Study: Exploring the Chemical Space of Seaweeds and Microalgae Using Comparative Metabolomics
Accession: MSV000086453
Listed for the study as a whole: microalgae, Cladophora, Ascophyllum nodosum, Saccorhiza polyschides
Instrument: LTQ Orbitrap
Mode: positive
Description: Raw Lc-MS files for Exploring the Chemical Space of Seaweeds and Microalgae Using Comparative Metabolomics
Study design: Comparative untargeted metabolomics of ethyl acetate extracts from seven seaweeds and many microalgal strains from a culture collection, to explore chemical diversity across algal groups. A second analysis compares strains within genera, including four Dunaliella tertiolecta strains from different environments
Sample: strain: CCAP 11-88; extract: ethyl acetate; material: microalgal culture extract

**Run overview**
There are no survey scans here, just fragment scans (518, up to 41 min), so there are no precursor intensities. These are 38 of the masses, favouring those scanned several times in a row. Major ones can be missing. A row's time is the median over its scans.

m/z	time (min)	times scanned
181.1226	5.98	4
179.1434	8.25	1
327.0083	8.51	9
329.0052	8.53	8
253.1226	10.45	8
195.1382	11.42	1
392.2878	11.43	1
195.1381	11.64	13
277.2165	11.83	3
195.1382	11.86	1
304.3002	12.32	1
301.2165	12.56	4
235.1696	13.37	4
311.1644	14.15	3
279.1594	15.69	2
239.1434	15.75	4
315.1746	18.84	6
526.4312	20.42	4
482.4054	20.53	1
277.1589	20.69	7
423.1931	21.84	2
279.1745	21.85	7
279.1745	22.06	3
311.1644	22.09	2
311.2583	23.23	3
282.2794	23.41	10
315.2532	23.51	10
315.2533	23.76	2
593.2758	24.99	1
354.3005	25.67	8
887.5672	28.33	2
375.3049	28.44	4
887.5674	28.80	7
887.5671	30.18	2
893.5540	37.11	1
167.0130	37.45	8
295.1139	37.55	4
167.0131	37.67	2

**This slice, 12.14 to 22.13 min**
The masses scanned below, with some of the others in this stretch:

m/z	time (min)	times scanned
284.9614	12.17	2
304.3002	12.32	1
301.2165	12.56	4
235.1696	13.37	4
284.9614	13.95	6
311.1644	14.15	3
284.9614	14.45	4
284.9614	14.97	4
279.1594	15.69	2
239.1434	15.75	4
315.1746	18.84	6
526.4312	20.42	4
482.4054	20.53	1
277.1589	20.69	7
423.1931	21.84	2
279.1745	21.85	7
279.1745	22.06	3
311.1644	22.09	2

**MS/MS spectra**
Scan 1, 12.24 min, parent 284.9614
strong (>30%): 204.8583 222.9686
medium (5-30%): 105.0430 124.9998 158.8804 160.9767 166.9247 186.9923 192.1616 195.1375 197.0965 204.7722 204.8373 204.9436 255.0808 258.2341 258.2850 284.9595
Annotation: [M+H]+ of C6H12Cl3O4P, probably Tris(2-chloroethyl) phosphate, O=P(OCCCl)(OCCCl)OCCCl. Confidence 0.87. Likely class: Organic phosphoric acids and derivatives. A better scan would help confirm this.
Candidates for C6H12Cl3O4P [M+H]+, with the chance of each: Tris(2-chloroethyl) phosphate, O=P(OCCCl)(OCCCl)OCCCl 0.87; not listed 0.13

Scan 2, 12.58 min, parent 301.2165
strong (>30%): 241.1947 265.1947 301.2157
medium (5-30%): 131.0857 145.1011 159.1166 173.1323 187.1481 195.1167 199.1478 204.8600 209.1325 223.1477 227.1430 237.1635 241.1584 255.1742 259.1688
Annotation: Ion formula C20H29O2+; adduct and structure open. Confidence 1.00.
Annotated peaks: 301.2157 = C20H29O2+ precursor; 265.1947 = C20H25+ (loss of 2 H2O); 259.1688 = C17H23O2+ (loss of C3H6); 255.1742 = C18H23O+ (loss of C2H6O); 241.1947 = C18H25+ (loss of C2H4O2); 241.1584 = C17H21O+ (loss of C3H8O); 237.1635 = C18H21+; 227.1430 = C16H19O+ (loss of C4H10O); 223.1477 = C17H19+; 199.1478 = C15H19+ (loss of C5H10O2); 187.1481 = C14H19+ (loss of C6H10O2); 173.1323 = C13H17+ (loss of C7H12O2); 159.1166 = C12H15+ (loss of C8H14O2); 145.1011 = C11H13+ (loss of C9H16O2); 131.0857 = C10H11+ (loss of C10H18O2)

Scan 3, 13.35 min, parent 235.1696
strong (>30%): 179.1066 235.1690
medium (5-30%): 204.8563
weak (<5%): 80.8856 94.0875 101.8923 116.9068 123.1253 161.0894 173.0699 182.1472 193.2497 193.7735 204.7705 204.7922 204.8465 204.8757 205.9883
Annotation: Best ion formula, uncertain: C15H23O2+. A better scan would help confirm this. Confidence 0.72.
Annotated peaks: 235.1690 = C15H23O2+ precursor; 179.1066 = C11H15O2+ (loss of C4H8)

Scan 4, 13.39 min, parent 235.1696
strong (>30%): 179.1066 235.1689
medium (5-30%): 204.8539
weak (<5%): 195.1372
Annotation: Best ion formula, uncertain: C15H23O2+. Confidence 0.74.
Annotated peaks: 235.1689 = C15H23O2+ precursor; 179.1066 = C11H15O2+ (loss of C4H8)

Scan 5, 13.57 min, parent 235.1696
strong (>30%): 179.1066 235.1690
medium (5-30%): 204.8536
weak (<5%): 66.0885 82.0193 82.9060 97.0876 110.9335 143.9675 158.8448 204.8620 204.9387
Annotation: Best ion formula, uncertain: C15H23O2+. A better scan would help confirm this. Confidence 0.72.
Annotated peaks: 235.1690 = C15H23O2+ precursor; 179.1066 = C11H15O2+ (loss of C4H8)

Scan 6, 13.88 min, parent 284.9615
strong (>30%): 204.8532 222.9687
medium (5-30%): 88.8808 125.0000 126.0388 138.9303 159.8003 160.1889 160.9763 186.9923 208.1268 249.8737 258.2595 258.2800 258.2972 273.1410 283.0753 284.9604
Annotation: [M+H]+ of C6H12Cl3O4P, probably Tris(2-chloroethyl) phosphate, O=P(OCCCl)(OCCCl)OCCCl. Confidence 0.87. Likely class: Organic phosphoric acids and derivatives.
Candidates for C6H12Cl3O4P [M+H]+, with the chance of each: Tris(2-chloroethyl) phosphate, O=P(OCCCl)(OCCCl)OCCCl 0.87; not listed 0.13

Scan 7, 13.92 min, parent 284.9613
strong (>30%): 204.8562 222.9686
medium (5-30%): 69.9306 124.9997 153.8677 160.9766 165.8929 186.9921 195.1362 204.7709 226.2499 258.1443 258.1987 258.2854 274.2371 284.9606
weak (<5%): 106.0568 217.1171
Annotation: [M+H]+ of C6H12Cl3O4P, probably Tris(2-chloroethyl) phosphate, O=P(OCCCl)(OCCCl)OCCCl. Confidence 0.81. Likely class: Organic phosphoric acids and derivatives. A better scan would help confirm this.
Candidates for C6H12Cl3O4P [M+H]+, with the chance of each: Tris(2-chloroethyl) phosphate, O=P(OCCCl)(OCCCl)OCCCl 0.81; not listed 0.19

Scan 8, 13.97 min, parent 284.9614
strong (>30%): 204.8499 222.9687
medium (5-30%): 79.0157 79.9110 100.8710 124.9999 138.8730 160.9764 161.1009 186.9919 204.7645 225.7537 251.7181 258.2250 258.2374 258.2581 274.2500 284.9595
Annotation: [M+H]+ of C6H12Cl3O4P, probably Tris(2-chloroethyl) phosphate, O=P(OCCCl)(OCCCl)OCCCl. Confidence 0.81. Likely class: Organic phosphoric acids and derivatives. A better scan would help confirm this.
Candidates for C6H12Cl3O4P [M+H]+, with the chance of each: Tris(2-chloroethyl) phosphate, O=P(OCCCl)(OCCCl)OCCCl 0.81; not listed 0.19

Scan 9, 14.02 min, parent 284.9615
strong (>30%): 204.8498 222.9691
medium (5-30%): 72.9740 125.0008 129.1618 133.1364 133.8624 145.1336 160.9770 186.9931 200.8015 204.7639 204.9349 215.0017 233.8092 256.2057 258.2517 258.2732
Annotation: Ion formula C6H13Cl3O4P+; adduct and structure open.

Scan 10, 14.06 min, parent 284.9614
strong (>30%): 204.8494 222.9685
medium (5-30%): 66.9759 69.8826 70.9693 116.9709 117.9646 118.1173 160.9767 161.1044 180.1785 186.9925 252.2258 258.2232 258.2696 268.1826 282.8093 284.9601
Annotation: Tentatively Tris(2-chloroethyl) phosphate, O=P(OCCCl)(OCCCl)OCCCl (C6H12Cl3O4P, [M+H]+). Confidence 0.54. Likely class: Organic phosphoric acids and derivatives.
Candidates for C6H12Cl3O4P [M+H]+, with the chance of each: Tris(2-chloroethyl) phosphate, O=P(OCCCl)(OCCCl)OCCCl 0.54; not listed 0.46
Annotated peaks: 284.9601 = C6H13Cl3O4P+ precursor; 70.9693 = C3Cl+

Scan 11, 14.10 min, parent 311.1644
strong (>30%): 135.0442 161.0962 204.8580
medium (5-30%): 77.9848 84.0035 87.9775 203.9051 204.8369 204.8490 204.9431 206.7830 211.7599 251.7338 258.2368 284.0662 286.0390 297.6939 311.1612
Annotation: [M+H]+ of C20H22O3; a weak lead is Avobenzone, COc1ccc(C(=O)CC(=O)c2ccc(C(C)(C)C)cc2)cc1 or something close to it. Confidence 0.67. Likely class: Linear 1,3-diarylpropanoids.
Candidates for C20H22O3 [M+H]+, with the chance of each: Avobenzone, COc1ccc(C(=O)CC(=O)c2ccc(C(C)(C)C)cc2)cc1 0.44; not listed 0.56
Annotated peaks: 311.1612 = C20H23O3+ precursor; 161.0962 = C11H13O+ (loss of C9H10O2); 135.0442 = C8H7O2+ (loss of C12H16O)

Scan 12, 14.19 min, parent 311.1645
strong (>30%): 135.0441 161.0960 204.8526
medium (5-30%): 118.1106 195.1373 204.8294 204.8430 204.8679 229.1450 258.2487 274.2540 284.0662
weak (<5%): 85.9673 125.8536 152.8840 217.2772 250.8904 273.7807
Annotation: [M+H]+ of C20H22O3; a weak lead is Avobenzone, COc1ccc(C(=O)CC(=O)c2ccc(C(C)(C)C)cc2)cc1 or something close to it. Confidence 0.61. Likely class: Linear 1,3-diarylpropanoids.
Candidates for C20H22O3 [M+H]+, with the chance of each: Avobenzone, COc1ccc(C(=O)CC(=O)c2ccc(C(C)(C)C)cc2)cc1 0.44; not listed 0.56
Annotated peaks: 195.1373 = C12H19O2+ (loss of C8H4O); 161.0960 = C11H13O+ (loss of C9H10O2); 135.0441 = C8H7O2+ (loss of C12H16O)

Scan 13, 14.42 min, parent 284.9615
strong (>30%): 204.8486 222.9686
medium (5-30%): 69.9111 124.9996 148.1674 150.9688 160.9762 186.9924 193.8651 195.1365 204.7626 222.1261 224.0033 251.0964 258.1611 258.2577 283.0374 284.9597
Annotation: [M+H]+ of C6H12Cl3O4P, probably Tris(2-chloroethyl) phosphate, O=P(OCCCl)(OCCCl)OCCCl. A better scan would help confirm this. Confidence 0.81.
Candidates for C6H12Cl3O4P [M+H]+, with the chance of each: Tris(2-chloroethyl) phosphate, O=P(OCCCl)(OCCCl)OCCCl 0.81; not listed 0.19

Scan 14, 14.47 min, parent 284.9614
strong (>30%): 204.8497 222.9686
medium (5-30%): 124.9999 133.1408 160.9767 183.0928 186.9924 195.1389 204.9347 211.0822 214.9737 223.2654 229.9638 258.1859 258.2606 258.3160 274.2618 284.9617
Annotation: Tentatively Tris(2-chloroethyl) phosphate, O=P(OCCCl)(OCCCl)OCCCl (C6H12Cl3O4P, [M+H]+). Confidence 0.62. Likely class: Organic phosphoric acids and derivatives.
Candidates for C6H12Cl3O4P [M+H]+, with the chance of each: Tris(2-chloroethyl) phosphate, O=P(OCCCl)(OCCCl)OCCCl 0.62; not listed 0.38

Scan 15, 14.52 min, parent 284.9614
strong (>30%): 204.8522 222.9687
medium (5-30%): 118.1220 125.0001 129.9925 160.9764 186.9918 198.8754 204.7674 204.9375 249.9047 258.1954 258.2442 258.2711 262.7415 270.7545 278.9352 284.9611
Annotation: [M+H]+ of C6H12Cl3O4P, probably Tris(2-chloroethyl) phosphate, O=P(OCCCl)(OCCCl)OCCCl. Confidence 0.87. Likely class: Organic phosphoric acids and derivatives.
Candidates for C6H12Cl3O4P [M+H]+, with the chance of each: Tris(2-chloroethyl) phosphate, O=P(OCCCl)(OCCCl)OCCCl 0.87; not listed 0.13

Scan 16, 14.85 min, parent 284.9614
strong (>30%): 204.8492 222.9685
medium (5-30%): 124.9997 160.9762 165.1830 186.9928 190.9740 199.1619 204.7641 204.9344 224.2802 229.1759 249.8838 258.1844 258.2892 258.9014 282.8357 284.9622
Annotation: [M+H]+ of C6H12Cl3O4P, probably Tris(2-chloroethyl) phosphate, O=P(OCCCl)(OCCCl)OCCCl. Confidence 0.87. Likely class: Organic phosphoric acids and derivatives.
Candidates for C6H12Cl3O4P [M+H]+, with the chance of each: Tris(2-chloroethyl) phosphate, O=P(OCCCl)(OCCCl)OCCCl 0.87; not listed 0.13

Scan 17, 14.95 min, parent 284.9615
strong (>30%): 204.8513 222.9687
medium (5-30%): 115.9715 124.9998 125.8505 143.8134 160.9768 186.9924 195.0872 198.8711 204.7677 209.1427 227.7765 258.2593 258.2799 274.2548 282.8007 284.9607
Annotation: [M+H]+ of C6H12Cl3O4P, probably Tris(2-chloroethyl) phosphate, O=P(OCCCl)(OCCCl)OCCCl. Confidence 0.87. Likely class: Organic phosphoric acids and derivatives.
Candidates for C6H12Cl3O4P [M+H]+, with the chance of each: Tris(2-chloroethyl) phosphate, O=P(OCCCl)(OCCCl)OCCCl 0.87; not listed 0.13

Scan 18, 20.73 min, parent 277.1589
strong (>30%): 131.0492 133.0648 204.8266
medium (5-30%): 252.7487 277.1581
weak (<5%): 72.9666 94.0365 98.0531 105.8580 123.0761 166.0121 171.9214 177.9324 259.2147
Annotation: Best ion formula, uncertain: C20H21O+. A better scan would help confirm this. Confidence 0.71.
Annotated peaks: 277.1581 = C20H21O+ precursor; 133.0648 = C9H9O+ (loss of C11H12); 131.0492 = C9H7O+ (loss of C11H14)

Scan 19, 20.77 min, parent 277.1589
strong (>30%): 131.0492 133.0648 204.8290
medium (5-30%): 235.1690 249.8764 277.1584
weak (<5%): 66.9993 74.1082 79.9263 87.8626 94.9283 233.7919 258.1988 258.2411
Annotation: Best ion formula, uncertain: C20H21O+. A better scan would help confirm this. Confidence 0.71.
Annotated peaks: 277.1584 = C20H21O+ precursor; 133.0648 = C9H9O+ (loss of C11H12); 131.0492 = C9H7O+ (loss of C11H14)

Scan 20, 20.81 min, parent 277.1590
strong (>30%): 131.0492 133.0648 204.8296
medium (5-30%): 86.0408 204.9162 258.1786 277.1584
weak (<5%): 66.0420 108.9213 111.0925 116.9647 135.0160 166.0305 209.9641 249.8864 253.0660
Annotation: Best ion formula, uncertain: C20H21O+. A better scan would help confirm this. Confidence 0.71.
Annotated peaks: 277.1584 = C20H21O+ precursor; 133.0648 = C9H9O+ (loss of C11H12); 131.0492 = C9H7O+ (loss of C11H14)

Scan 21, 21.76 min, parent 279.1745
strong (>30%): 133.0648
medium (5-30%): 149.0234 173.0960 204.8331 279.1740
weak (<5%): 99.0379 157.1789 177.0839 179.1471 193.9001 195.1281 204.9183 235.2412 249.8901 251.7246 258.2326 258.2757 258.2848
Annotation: Tentative formulas, best first: C20H23O+, score 0.53. Under C20H23O+: assigned product ions: 173.0960 C12H13O+, 133.0648 C9H9O+. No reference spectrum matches.

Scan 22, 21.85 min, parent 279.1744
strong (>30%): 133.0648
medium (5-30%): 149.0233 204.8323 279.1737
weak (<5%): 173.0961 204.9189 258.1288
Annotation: Ion formula C20H23O+; adduct and structure open. A better scan would help confirm this. Confidence 0.97.
Annotated peaks: 279.1737 = C20H23O+ precursor; 133.0648 = C9H9O+ (loss of C11H14)

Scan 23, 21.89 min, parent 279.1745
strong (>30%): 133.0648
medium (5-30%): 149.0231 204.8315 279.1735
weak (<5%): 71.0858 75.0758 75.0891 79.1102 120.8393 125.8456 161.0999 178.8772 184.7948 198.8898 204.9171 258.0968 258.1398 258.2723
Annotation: Ion formula C20H23O+; adduct and structure open. A better scan would help confirm this. Confidence 0.97.
Annotated peaks: 279.1735 = C20H23O+ precursor; 133.0648 = C9H9O+ (loss of C11H14)

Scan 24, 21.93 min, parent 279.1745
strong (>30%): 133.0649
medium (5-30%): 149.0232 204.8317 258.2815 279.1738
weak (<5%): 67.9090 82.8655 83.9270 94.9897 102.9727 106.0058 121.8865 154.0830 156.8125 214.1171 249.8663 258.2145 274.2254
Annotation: Ion formula C20H23O+; adduct and structure open. A better scan would help confirm this. Confidence 0.97.
Annotated peaks: 279.1738 = C20H23O+ precursor; 133.0649 = C9H9O+ (loss of C11H14)

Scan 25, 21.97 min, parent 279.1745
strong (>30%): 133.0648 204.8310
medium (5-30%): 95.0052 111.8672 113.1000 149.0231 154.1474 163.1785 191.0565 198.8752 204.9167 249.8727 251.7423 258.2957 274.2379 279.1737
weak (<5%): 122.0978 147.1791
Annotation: Ion formula C20H23O+; adduct and structure open. A better scan would help confirm this. Confidence 0.97.
Annotated peaks: 279.1737 = C20H23O+ precursor; 133.0648 = C9H9O+ (loss of C11H14)

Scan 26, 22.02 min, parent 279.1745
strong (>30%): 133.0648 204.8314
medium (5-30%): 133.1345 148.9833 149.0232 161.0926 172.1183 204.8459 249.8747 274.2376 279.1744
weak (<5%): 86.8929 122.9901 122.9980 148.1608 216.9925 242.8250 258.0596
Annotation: Ion formula C20H23O+; adduct and structure open. A better scan would help confirm this. Confidence 0.97.
Annotated peaks: 279.1744 = C20H23O+ precursor; 133.0648 = C9H9O+ (loss of C11H14)

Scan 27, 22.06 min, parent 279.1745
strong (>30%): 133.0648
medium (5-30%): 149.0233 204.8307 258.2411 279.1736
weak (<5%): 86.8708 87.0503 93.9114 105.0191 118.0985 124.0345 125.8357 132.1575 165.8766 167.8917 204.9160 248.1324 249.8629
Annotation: Ion formula C20H23O+; adduct and structure open. A better scan would help confirm this. Confidence 0.97.
Annotated peaks: 279.1736 = C20H23O+ precursor; 133.0648 = C9H9O+ (loss of C11H14)

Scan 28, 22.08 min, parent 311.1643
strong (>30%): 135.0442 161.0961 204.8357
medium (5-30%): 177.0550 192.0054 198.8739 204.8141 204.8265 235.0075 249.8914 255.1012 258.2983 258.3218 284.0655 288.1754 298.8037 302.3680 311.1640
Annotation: Tentatively Avobenzone, COc1ccc(C(=O)CC(=O)c2ccc(C(C)(C)C)cc2)cc1 (C20H22O3, [M+H]+). Confidence 0.62.
Candidates for C20H22O3 [M+H]+, with the chance of each: Avobenzone, COc1ccc(C(=O)CC(=O)c2ccc(C(C)(C)C)cc2)cc1 0.62; COc1ccc(C(O)=CC(=O)c2ccc(C(C)(C)C)cc2)cc1 0.03; not listed 0.35
Annotated peaks: 311.1640 = C20H23O3+ precursor; 255.1012 = C16H15O3+ (loss of C4H8); 177.0550 = C10H9O3+ (loss of C10H14); 161.0961 = C11H13O+ (loss of C9H10O2); 135.0442 = C8H7O2+ (loss of C12H16O)

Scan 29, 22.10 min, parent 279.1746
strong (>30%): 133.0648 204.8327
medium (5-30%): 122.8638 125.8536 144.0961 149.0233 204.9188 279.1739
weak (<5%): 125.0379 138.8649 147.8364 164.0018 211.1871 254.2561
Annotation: Ion formula C20H23O+; adduct and structure open. A better scan would help confirm this. Confidence 0.97.
Annotated peaks: 279.1739 = C20H23O+ precursor; 133.0648 = C9H9O+ (loss of C11H14)

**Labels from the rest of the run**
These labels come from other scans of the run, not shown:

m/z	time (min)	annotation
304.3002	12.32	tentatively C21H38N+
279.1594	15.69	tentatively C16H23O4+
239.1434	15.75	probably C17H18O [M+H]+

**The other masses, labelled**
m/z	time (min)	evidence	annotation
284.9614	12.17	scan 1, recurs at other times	likely Tris(2-chloroethyl) phosphate, C6H12Cl3O4P [M+H]+, usually a lab contaminant (perhaps background, or a peak's tail)
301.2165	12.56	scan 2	C20H29O2+
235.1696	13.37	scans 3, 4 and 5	tentatively C15H23O2+
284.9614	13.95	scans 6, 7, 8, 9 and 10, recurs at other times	likely Tris(2-chloroethyl) phosphate, C6H12Cl3O4P [M+H]+, usually a lab contaminant (perhaps background, or a peak's tail)
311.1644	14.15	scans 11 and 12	tentatively Avobenzone or an isomer, C20H22O3 [M+H]+
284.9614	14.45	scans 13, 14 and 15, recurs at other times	likely Tris(2-chloroethyl) phosphate, C6H12Cl3O4P [M+H]+, usually a lab contaminant (perhaps background, or a peak's tail)
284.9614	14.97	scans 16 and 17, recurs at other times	likely Tris(2-chloroethyl) phosphate, C6H12Cl3O4P [M+H]+, usually a lab contaminant (perhaps background, or a peak's tail)
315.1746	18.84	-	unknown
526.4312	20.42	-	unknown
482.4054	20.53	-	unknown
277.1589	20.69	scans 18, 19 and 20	tentatively C20H21O+
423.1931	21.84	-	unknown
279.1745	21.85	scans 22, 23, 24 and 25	probably C20H23O+
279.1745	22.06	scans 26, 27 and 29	probably C20H23O+
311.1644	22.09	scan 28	tentatively Avobenzone, C20H22O3 [M+H]+